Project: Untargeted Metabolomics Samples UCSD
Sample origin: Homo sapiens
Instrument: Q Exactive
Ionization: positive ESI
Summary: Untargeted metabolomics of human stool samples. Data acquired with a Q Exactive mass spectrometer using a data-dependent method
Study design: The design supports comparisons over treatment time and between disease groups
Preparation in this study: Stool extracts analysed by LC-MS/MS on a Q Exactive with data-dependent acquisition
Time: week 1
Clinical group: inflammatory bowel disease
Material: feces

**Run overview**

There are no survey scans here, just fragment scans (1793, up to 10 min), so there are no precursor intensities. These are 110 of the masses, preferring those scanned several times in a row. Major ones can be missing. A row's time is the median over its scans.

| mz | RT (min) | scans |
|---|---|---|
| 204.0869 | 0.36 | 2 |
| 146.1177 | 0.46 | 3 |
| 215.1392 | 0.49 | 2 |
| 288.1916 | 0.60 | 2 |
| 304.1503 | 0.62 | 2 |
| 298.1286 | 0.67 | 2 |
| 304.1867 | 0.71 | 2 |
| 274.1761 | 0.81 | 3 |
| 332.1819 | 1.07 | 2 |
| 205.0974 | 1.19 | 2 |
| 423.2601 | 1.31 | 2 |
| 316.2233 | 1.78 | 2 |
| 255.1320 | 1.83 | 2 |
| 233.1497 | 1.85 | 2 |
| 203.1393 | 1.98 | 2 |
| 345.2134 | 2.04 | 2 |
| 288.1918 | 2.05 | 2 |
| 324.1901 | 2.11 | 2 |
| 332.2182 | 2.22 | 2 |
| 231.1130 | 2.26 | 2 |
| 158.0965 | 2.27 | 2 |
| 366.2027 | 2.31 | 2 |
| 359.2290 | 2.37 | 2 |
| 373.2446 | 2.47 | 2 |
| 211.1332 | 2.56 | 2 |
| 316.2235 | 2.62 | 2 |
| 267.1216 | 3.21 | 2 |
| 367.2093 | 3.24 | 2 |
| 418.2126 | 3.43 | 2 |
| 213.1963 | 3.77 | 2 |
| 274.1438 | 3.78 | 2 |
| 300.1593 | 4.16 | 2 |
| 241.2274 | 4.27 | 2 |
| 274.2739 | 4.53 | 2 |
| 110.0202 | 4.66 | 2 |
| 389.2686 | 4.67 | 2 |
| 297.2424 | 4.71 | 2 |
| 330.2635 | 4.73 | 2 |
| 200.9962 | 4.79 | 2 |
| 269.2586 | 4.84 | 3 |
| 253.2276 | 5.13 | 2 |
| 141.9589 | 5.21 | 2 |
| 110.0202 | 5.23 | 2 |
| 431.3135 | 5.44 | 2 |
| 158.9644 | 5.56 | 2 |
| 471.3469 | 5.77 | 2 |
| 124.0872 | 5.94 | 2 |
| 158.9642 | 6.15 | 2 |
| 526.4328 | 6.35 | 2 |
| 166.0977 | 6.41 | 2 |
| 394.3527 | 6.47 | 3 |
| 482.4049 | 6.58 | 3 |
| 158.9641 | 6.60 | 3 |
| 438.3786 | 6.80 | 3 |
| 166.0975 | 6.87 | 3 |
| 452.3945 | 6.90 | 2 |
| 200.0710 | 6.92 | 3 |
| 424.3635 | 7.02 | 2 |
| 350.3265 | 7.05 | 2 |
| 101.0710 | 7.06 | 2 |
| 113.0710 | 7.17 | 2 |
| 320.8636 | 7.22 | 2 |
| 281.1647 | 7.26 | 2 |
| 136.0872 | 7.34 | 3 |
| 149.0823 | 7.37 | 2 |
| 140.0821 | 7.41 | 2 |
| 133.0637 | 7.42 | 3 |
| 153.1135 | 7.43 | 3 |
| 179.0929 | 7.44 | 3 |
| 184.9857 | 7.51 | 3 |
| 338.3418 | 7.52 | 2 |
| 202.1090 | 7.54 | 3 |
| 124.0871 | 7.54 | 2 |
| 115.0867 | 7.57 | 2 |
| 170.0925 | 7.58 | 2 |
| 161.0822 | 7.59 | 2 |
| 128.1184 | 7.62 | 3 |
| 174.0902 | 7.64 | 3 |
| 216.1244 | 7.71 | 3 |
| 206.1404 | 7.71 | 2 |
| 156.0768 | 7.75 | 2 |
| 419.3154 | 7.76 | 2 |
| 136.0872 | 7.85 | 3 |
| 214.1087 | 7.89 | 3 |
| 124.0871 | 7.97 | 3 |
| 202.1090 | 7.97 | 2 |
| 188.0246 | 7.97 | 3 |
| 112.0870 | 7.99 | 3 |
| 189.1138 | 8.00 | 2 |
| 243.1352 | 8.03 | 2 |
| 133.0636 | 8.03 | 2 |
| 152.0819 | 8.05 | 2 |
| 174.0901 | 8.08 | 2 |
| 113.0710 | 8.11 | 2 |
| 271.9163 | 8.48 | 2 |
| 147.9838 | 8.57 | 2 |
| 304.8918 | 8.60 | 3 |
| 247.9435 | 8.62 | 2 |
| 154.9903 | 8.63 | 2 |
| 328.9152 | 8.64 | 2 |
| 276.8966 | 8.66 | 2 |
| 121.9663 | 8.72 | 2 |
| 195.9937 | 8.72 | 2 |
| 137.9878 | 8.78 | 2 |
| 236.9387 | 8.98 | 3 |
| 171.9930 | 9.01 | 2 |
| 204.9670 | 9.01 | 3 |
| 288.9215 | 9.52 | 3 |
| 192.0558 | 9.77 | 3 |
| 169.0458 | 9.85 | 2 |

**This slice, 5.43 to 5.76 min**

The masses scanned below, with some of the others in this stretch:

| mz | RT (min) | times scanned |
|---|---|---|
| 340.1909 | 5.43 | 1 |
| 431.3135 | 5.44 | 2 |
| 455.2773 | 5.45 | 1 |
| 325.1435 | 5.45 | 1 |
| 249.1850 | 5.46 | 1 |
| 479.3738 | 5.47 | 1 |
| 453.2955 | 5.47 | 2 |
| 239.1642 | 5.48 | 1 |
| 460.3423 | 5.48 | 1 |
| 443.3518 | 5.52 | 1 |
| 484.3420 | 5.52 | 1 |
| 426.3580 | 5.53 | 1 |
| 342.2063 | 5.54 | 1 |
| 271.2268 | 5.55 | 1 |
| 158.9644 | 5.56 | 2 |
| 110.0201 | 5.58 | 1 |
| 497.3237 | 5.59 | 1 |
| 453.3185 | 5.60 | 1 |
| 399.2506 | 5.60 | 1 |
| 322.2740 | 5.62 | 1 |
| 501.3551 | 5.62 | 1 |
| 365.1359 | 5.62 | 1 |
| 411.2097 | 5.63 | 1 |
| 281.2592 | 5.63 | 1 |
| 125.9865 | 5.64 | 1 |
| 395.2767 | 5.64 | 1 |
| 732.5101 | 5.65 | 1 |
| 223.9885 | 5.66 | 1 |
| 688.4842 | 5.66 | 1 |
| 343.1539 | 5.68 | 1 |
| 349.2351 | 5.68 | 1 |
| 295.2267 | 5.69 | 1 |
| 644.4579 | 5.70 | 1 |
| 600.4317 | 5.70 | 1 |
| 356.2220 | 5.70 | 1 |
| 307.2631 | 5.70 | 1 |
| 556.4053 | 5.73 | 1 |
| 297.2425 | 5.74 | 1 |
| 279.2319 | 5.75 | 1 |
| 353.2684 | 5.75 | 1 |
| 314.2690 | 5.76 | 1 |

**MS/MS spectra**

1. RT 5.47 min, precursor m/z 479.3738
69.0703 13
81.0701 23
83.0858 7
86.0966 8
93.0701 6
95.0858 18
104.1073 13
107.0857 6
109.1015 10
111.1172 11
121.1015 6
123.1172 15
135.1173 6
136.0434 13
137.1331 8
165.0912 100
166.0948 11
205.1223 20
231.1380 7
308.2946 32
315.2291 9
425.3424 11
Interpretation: Tentatively Cc1c(C)c2c(c(C)c1O)CCC(C)(CCCC(C)CCCC(C)(O)CCC(O)C(C)(C)O)O2 or a related isomer (C29H50O5, [M+H]+). (p = 0.51). Likely class: Prenol lipids.
Structure candidates for C29H50O5 [M+H]+, most likely first: Cc1c(C)c2c(c(C)c1O)CCC(C)(CCCC(C)CCCC(C)(O)CCC(O)C(C)(C)O)O2 (11%); CCC(O)C(O)CCC(C)(O)CCCC(C)CCCC1(C)CCc2c(C)c(O)c(C)c(C)c2O1 (6%); Cc1c(C)c2c(c(C)c1O)CCC(C)(CCCC(CO)CCCC(CO)CCCC(C)CO)O2 (4%); none of these (79%)
Assigned peaks: 69.0703: C5H9+; 81.0701: C6H9+; 83.0858: C6H11+; 93.0701: C7H9+; 95.0858: C7H11+; 107.0857: C8H11+; 109.1015: C8H13+; 111.1172: C8H15+; 121.1015: C9H13+; 123.1172: C9H15+; 135.1173: C10H15+; 137.1331: C10H17+; 165.0912: C10H13O2+; 205.1223: C13H17O2+; 231.1380: C15H19O2+; 425.3424: C29H45O2+ loss of 3 H2O

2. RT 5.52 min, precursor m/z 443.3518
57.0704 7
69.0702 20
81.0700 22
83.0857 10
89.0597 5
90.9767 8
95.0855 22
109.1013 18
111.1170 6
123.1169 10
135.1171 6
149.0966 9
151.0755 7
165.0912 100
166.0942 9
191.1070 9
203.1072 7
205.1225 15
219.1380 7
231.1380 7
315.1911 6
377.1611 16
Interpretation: Elutes with scan 1, and together they fit one molecule, C29H50O5, as [M+H]+ there and [M+H-2H2O]+ here. So this ion is probably C29H47O3+.
Assigned peaks: 57.0704: C4H9+; 69.0702: C5H9+; 81.0700: C6H9+; 83.0857: C6H11+; 95.0855: C7H11+; 109.1013: C8H13+; 111.1170: C8H15+; 123.1169: C9H15+; 135.1171: C10H15+; 149.0966: C10H13O+; 151.0755: C9H11O2+; 165.0912: C10H13O2+; 191.1070: C12H15O2+; 203.1072: C13H15O2+; 205.1225: C13H17O2+; 219.1380: C14H19O2+; 231.1380: C15H19O2+

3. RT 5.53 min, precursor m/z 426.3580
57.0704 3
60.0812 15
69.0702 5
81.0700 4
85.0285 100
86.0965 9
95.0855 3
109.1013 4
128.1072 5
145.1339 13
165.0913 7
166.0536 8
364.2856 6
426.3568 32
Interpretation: Lipid: CAR 18:1 (C25H47NO4, [M+H]+).
Assigned peaks: 60.0812: C3H10N+; 69.0702: C5H9+; 81.0700: C6H9+; 85.0285: C4H5O2+; 86.0965: C5H12N+; 128.1072: C7H14NO+; 165.0913: C10H13O2+; 364.2856: C22H38NO3+; 426.3568: C25H48NO4+ precursor

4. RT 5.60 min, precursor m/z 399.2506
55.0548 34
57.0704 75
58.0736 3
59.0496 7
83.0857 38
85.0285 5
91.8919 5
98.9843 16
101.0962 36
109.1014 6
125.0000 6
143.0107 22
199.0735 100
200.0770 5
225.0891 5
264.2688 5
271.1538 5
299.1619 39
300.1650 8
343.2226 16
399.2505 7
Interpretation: Tri(butoxyethyl)phosphate, CCCCOCCOP(=O)(OCCOCCCC)OCCOCCCC; C18H39O7P, [M+H]+. No standard was run. (p = 0.95).
Structure candidates for C18H39O7P [M+H]+, most likely first: Tri(butoxyethyl)phosphate, CCCCOCCOP(=O)(OCCOCCCC)OCCOCCCC (95%); none of these (5%)
Assigned peaks: 55.0548: C4H7+; 57.0704: C4H9+ (*CCCC); 59.0496: C3H7O+; 83.0857: C6H11+; 85.0285: C4H5O2+; 98.9843: H4O4P+; 101.0962: C6H13O+ (*CCOCCCC); 109.1014: C8H13+; 125.0000: C2H6O4P+; 143.0107: C2H8O5P+; 199.0735: C6H16O5P+; 225.0891: C8H18O5P+; 299.1619: C12H28O6P+ (*OP(=O)(OCCOCCCC)OCCOCCCC); 399.2505: C18H40O7P+ precursor

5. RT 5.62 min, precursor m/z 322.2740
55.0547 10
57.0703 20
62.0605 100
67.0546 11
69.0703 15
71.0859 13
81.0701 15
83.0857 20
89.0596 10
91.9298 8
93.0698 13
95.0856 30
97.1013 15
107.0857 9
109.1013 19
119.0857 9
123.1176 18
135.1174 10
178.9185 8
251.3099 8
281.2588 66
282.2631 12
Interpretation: Fragments are those of a N-acylethanolamine. Mass fits NAE 18:3, C20H35NO2, as [M+H]+.
Assigned peaks: 55.0547: C4H7+; 57.0703: C4H9+; 62.0605: C2H8NO+; 67.0546: C5H7+; 69.0703: C5H9+; 71.0859: C5H11+; 81.0701: C6H9+; 83.0857: C6H11+; 93.0698: C7H9+; 95.0856: C7H11+; 97.1013: C7H13+; 107.0857: C8H11+; 109.1013: C8H13+; 119.0857: C9H11+; 123.1176: C9H15+; 135.1174: C10H15+

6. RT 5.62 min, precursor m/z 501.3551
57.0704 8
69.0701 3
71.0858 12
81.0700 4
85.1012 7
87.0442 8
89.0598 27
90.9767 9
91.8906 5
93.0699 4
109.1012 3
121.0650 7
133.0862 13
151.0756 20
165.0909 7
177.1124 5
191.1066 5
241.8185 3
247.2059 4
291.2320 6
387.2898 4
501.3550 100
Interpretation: Likely formula C29H50O5 ([M+Na]+, ion C29H50NaO5+). Another ion of the same compound would help confirm this. (p = 0.90).
Assigned peaks: 57.0704: C4H9+; 69.0701: C5H9+; 71.0858: C5H11+; 81.0700: C6H9+; 85.1012: C6H13+; 87.0442: C4H7O2+; 93.0699: C7H9+; 109.1012: C8H13+; 121.0650: C8H9O+; 151.0756: C9H11O2+; 165.0909: C10H13O2+; 191.1066: C12H15O2+; 247.2059: C17H27O+; 291.2320: C19H31O2+; 387.2898: C25H39O3+; 501.3550: C29H50NaO5+ precursor

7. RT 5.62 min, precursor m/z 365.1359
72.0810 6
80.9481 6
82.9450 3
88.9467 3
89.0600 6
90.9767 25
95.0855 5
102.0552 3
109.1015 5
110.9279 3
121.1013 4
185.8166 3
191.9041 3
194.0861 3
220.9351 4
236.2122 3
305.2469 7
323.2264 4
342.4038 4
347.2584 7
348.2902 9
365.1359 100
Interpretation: Tentative composition C20H22NaO5+. This scan alone may not settle the call.

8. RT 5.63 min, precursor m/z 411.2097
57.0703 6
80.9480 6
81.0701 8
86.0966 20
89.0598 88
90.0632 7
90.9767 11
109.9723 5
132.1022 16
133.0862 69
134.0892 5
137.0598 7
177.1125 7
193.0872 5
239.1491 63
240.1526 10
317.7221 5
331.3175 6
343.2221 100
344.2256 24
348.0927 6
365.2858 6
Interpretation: By mass alone: 133.0862 C6H13O3+, 132.1022 C6H14NO2+, 89.0598 C4H9O2+, 86.0966 C5H12N+, 81.0701 C6H9+, 57.0703 C4H9+. Possible markers: 133.0862 (polyethylene glycol unit), 89.0598 (polyethylene glycol unit), 86.0966 (leucine or isoleucine immonium). Candidate ion formulas, none certain: C18H32N2NaO7+, score 0.09. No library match.

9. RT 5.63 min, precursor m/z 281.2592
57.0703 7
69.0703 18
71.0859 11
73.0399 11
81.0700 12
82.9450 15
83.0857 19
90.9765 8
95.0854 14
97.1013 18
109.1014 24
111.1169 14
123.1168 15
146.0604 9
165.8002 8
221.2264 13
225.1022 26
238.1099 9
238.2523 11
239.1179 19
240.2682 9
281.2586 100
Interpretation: Tentative composition C17H33N2O+. This scan alone may not settle the call. (p = 0.74).
Assigned peaks: 57.0703: C4H9+; 69.0703: C5H9+; 71.0859: C5H11+; 73.0399: C2H5N2O+; 81.0700: C6H9+; 83.0857: C6H11+; 95.0854: C7H11+; 97.1013: C7H13+; 109.1014: C8H13+; 111.1169: C8H15+; 123.1168: C9H15+; 221.2264: C16H29+ loss of CH4N2O; 238.2523: C16H32N+ loss of HNCO; 281.2586: C17H33N2O+ precursor

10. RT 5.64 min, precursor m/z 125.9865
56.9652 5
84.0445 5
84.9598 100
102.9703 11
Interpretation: Probably not a sample metabolite as such: calcium adduct ion, CaC3H4NO2+. (p = 0.65)

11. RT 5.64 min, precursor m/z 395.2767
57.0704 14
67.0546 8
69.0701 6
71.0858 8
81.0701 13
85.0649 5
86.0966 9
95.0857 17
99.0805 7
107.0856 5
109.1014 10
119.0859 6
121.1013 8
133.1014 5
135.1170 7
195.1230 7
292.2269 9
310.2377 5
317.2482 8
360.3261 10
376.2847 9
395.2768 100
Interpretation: By mass alone: 135.1170 C10H15+, 133.1014 C10H13+, 121.1013 C9H13+, 119.0859 C9H11+, 109.1014 C8H13+, 107.0856 C8H11+, 99.0805 C6H11O+, 95.0857 C7H11+, 86.0966 C5H12N+, 85.0649 C5H9O+, 81.0701 C6H9+, 71.0858 C5H11+, 69.0701 C5H9+, 67.0546 C5H7+, 57.0704 C4H9+. Possible markers: 86.0966 (leucine or isoleucine immonium). No formula scored well. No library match.

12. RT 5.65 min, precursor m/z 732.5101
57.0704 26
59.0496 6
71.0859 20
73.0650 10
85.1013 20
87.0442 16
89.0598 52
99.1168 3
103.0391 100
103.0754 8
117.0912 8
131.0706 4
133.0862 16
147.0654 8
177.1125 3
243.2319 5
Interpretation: Likely formula C35H70O14 ([M+NH4]+, ion C35H74NO14+). (p = 0.98). Likely class: Carboxylic acids and derivatives.
Structure candidates for C35H70O14 [M+NH4]+, most likely first: CCCCCCCCCCCOCCOCCOCCOCCOCCOCCOCCOCCOCCOCCOCCOCC(=O)O (in silico) (16%); CCCCCCCOCCOCCOCCOCCOCCOCCOCCOCCOCCOCCOCCOCC(=O)OC(C)(C)C (5%); CCCCCCCCCCOCCOCCOCCOCCOCCOCCOCCOCCOCCOCCOCCOCC(=O)OC (4%); none of these (75%)
Assigned peaks: 57.0704: C4H9+; 59.0496: C3H7O+; 71.0859: C5H11+; 73.0650: C4H9O+; 85.1013: C6H13+; 87.0442: C4H7O2+; 89.0598: C4H9O2+; 103.0391: C4H7O3+; 103.0754: C5H11O2+; 117.0912: C6H13O2+; 131.0706: C6H11O3+; 133.0862: C6H13O3+; 147.0654: C6H11O4+; 243.2319: C15H31O2+

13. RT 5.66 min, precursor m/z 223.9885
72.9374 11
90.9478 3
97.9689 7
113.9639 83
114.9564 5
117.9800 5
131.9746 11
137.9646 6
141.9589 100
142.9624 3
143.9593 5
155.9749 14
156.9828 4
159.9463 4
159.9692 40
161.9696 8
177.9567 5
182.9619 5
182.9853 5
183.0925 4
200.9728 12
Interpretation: Likely inorganic or metal-containing ion. (p = 0.80)

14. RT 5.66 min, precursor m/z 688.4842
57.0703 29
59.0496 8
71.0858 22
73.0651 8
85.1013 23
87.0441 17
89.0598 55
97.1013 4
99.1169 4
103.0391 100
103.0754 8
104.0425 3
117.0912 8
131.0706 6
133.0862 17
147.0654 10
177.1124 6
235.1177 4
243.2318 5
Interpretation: Likely formula C33H66O13 ([M+NH4]+, ion C33H70NO13+). (p = 0.99).
Structure candidates for C33H66O13 [M+NH4]+, most likely first: CCCCCCCCCCCOCCOCCOCCOCCOCCOCCOCCOCCOCCOCCOCC(=O)O (in silico) (19%); none of these (81%)
Assigned peaks: 57.0703: C4H9+; 59.0496: C3H7O+; 71.0858: C5H11+; 73.0651: C4H9O+; 85.1013: C6H13+; 87.0441: C4H7O2+; 89.0598: C4H9O2+; 103.0391: C4H7O3+; 103.0754: C5H11O2+; 117.0912: C6H13O2+; 131.0706: C6H11O3+; 133.0862: C6H13O3+; 147.0654: C6H11O4+; 177.1124: C8H17O4+; 243.2318: C15H31O2+

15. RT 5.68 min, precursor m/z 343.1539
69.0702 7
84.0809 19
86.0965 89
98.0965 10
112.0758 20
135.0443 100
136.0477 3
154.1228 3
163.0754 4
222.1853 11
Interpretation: By mass alone: 112.0758 C6H10NO+, 98.0965 C6H12N+, 86.0965 C5H12N+, 84.0809 C5H10N+, 69.0702 C5H9+. Possible markers: 86.0965 (leucine or isoleucine immonium), 84.0809 (lysine or pipecolate immonium). No formula scored well. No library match.

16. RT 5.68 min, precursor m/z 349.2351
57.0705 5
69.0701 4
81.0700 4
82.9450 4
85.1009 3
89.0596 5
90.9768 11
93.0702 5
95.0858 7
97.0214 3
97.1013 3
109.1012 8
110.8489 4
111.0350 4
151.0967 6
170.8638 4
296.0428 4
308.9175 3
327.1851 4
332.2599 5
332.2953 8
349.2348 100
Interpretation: Tentative composition C19H34NaO4+. Another ion of the same compound would help confirm this.

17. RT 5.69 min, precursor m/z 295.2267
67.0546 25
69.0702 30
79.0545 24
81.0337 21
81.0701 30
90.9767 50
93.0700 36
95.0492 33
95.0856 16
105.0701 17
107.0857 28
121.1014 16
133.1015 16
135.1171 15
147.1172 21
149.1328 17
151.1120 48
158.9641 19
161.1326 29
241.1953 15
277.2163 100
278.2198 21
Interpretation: A weak lead: FA 18:3;O, C18H30O3, [M+H]+. (p = 0.64).
Assigned peaks: 67.0546: C5H7+; 69.0702: C5H9+; 79.0545: C6H7+; 81.0337: C5H5O+; 81.0701: C6H9+; 93.0700: C7H9+; 95.0492: C6H7O+; 95.0856: C7H11+; 105.0701: C8H9+; 107.0857: C8H11+; 121.1014: C9H13+; 133.1015: C10H13+; 135.1171: C10H15+; 147.1172: C11H15+; 149.1328: C11H17+; 151.1120: C10H15O+; 161.1326: C12H17+; 241.1953: C18H25+ loss of 3 H2O; 277.2163: C18H29O2+ loss of H2O

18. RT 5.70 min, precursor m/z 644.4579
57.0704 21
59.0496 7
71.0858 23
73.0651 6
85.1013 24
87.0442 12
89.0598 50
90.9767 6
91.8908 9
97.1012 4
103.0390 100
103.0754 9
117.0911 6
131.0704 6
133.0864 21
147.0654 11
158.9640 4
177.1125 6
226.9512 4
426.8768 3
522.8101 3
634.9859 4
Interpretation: Likely formula C31H62O12 ([M+NH4]+, ion C31H66NO12+). (p = 0.98).
Structure candidates for C31H62O12 [M+NH4]+, most likely first: CCCCCCCCCCCOCCOCCOCCOCCOCCOCCOCCOCCOCCOCC(=O)O (49%); none of these (51%)
Assigned peaks: 57.0704: C4H9+; 59.0496: C3H7O+; 71.0858: C5H11+; 73.0651: C4H9O+; 85.1013: C6H13+; 87.0442: C4H7O2+; 89.0598: C4H9O2+; 97.1012: C7H13+; 103.0390: C4H7O3+; 103.0754: C5H11O2+; 117.0911: C6H13O2+; 131.0704: C6H11O3+; 133.0864: C6H13O3+; 147.0654: C6H11O4+; 177.1125: C8H17O4+

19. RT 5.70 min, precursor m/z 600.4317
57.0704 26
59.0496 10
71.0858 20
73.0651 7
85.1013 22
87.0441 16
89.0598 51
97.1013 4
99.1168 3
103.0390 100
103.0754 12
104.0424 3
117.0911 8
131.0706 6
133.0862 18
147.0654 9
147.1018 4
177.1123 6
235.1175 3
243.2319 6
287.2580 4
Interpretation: Likely formula C29H58O11 ([M+NH4]+, ion C29H62NO11+). (p = 0.98).
Structure candidates for C29H58O11 [M+NH4]+, most likely first: CCCCCCCCCCCOCCOCCOCCOCCOCCOCCOCCOCCOCC(=O)O (in silico) (19%); none of these (81%)
Assigned peaks: 57.0704: C4H9+; 59.0496: C3H7O+; 71.0858: C5H11+; 73.0651: C4H9O+; 85.1013: C6H13+; 87.0441: C4H7O2+; 89.0598: C4H9O2+; 103.0390: C4H7O3+; 103.0754: C5H11O2+; 117.0911: C6H13O2+; 131.0706: C6H11O3+; 133.0862: C6H13O3+; 147.0654: C6H11O4+; 147.1018: C7H15O3+; 177.1123: C8H17O4+; 243.2319: C15H31O2+; 287.2580: C17H35O3+

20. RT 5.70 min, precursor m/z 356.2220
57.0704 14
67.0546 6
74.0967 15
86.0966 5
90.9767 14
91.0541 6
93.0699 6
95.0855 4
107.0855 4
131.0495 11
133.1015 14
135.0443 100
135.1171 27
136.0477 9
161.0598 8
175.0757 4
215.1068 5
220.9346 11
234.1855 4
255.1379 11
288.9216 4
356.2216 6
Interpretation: Composition C22H30NO3+; not identified further. (p = 1.00).
Assigned peaks: 57.0704: C4H9+; 67.0546: C5H7+; 74.0967: C4H12N+; 86.0966: C5H12N+; 91.0541: C7H7+; 93.0699: C7H9+; 107.0855: C8H11+; 131.0495: C9H7O+; 133.1015: C10H13+; 135.0443: C8H7O2+; 135.1171: C10H15+; 161.0598: C10H9O2+; 175.0757: C11H11O2+; 215.1068: C14H15O2+; 255.1379: C17H19O2+; 356.2216: C22H30NO3+ precursor

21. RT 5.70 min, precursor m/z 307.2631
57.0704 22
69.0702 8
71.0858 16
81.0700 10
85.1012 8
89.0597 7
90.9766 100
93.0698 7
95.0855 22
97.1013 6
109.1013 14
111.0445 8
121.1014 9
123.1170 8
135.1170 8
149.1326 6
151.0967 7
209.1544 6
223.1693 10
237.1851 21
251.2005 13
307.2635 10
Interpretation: Composition C20H35O2+; not identified further. (p = 1.00).
Assigned peaks: 57.0704: C4H9+; 69.0702: C5H9+; 71.0858: C5H11+; 81.0700: C6H9+; 85.1012: C6H13+; 93.0698: C7H9+; 95.0855: C7H11+; 97.1013: C7H13+; 109.1013: C8H13+; 111.0445: C6H7O2+; 121.1014: C9H13+; 123.1170: C9H15+; 135.1170: C10H15+; 149.1326: C11H17+; 209.1544: C13H21O2+ loss of C7H14; 223.1693: C14H23O2+ loss of C6H12; 237.1851: C15H25O2+ loss of C5H10; 251.2005: C16H27O2+ loss of C4H8; 307.2635: C20H35O2+ precursor

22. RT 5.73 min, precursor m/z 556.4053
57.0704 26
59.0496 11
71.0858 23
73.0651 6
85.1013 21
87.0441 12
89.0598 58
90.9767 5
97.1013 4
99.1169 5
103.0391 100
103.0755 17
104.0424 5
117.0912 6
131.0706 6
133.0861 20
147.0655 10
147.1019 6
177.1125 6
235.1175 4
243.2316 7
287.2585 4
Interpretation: [M+NH4]+ of C27H54O10; probably CCCCCCCCCCCOCCOCCOCCOCCOCCOCCOCCOCC(=O)O or a near isomer. (p = 0.74).
Assigned peaks: 57.0704: C4H9+; 59.0496: C3H7O+; 71.0858: C5H11+; 73.0651: C4H9O+; 85.1013: C6H13+; 87.0441: C4H7O2+; 89.0598: C4H9O2+; 99.1169: C7H15+; 103.0391: C4H7O3+; 103.0755: C5H11O2+; 117.0912: C6H13O2+; 131.0706: C6H11O3+; 133.0861: C6H13O3+; 147.0655: C6H11O4+; 147.1019: C7H15O3+; 177.1125: C8H17O4+; 243.2316: C15H31O2+

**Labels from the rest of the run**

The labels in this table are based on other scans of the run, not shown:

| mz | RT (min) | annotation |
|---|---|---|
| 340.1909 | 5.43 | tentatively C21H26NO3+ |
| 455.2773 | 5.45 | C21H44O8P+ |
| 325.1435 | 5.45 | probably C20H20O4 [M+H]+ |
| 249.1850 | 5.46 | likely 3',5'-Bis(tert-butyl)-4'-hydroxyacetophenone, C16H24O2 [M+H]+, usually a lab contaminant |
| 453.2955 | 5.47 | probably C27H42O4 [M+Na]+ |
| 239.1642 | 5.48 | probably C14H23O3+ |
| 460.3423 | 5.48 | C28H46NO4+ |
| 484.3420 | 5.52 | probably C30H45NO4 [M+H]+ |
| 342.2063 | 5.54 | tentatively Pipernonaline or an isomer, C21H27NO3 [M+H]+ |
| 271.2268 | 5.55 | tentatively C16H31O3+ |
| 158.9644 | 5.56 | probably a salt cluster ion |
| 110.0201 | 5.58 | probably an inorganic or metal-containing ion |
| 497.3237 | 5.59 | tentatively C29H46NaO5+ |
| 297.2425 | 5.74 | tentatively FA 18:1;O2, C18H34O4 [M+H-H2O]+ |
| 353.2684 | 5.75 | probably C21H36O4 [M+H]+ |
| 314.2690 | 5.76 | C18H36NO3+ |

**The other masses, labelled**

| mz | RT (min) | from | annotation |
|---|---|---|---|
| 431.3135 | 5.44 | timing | probably [M+H]+ of the molecule that gives 453.2955 (C27H42O4) |
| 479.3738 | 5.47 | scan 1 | tentatively Cc1c(C)c2c(c(C)c1O)CCC(C)(CCCC(C)CCCC(C)(O)CCC(O)C(C)(C)O)O2 or an isomer, C29H50O5 [M+H]+ |
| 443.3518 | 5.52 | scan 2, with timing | probably [M+H-2H2O]+ of the molecule that gives 479.3738 (C29H50O5) |
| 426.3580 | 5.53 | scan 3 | CAR 18:1, C25H47NO4 [M+H]+ |
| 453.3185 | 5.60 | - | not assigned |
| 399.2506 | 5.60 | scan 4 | Tri(butoxyethyl)phosphate, C18H39O7P [M+H]+, usually a lab contaminant |
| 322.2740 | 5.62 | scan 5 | NAE 18:3, C20H35NO2 [M+H]+ |
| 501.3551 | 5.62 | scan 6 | probably C29H50O5 [M+Na]+ |
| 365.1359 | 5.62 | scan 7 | tentatively C20H22NaO5+ |
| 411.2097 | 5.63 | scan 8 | not assigned |
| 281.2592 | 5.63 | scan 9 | tentatively C17H33N2O+ |
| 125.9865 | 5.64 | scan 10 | probably a calcium adduct ion |
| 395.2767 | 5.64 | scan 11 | not assigned |
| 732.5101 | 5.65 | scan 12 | probably C35H70O14 [M+NH4]+ |
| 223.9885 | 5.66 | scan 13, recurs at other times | probably an inorganic or metal-containing ion (perhaps background, or a peak's tail) |
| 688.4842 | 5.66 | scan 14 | probably C33H66O13 [M+NH4]+ |
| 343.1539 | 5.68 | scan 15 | not assigned |
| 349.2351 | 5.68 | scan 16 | tentatively C19H34NaO4+ |
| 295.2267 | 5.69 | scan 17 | tentatively FA 18:3;O, C18H30O3 [M+H]+ |
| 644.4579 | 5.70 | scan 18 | probably C31H62O12 [M+NH4]+ |
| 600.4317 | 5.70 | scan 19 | probably C29H58O11 [M+NH4]+ |
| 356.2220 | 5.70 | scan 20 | C22H30NO3+ |
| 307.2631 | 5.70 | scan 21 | C20H35O2+ |
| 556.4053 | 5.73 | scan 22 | likely CCCCCCCCCCCOCCOCCOCCOCCOCCOCCOCCOCC(=O)O or an isomer, C27H54O10 [M+NH4]+, usually a lab contaminant |
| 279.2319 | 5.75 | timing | probably [M+H-2H2O]+ of the molecule that gives 297.2425 (tentatively FA 18:1;O2) |

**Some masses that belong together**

- At 5.47 min, 2 masses probably come from one molecule, tentatively Cc1c(C)c2c(c(C)c1O)CCC(C)(CCCC(C)CCCC(C)(O)CCC(O)C(C)(C)O)O2 or an isomer (C29H50O5): 479.3738 [M+H]+ and 443.3518 [M+H-2H2O]+.
- At 5.47 min, 2 masses probably come from one molecule, C27H42O4: 453.2955 [M+Na]+ and 431.3135 [M+H]+.
- At 5.74 min, 2 masses probably come from one molecule, tentatively FA 18:1;O2 (C18H34O4): 297.2425 [M+H-H2O]+ and 279.2319 [M+H-2H2O]+.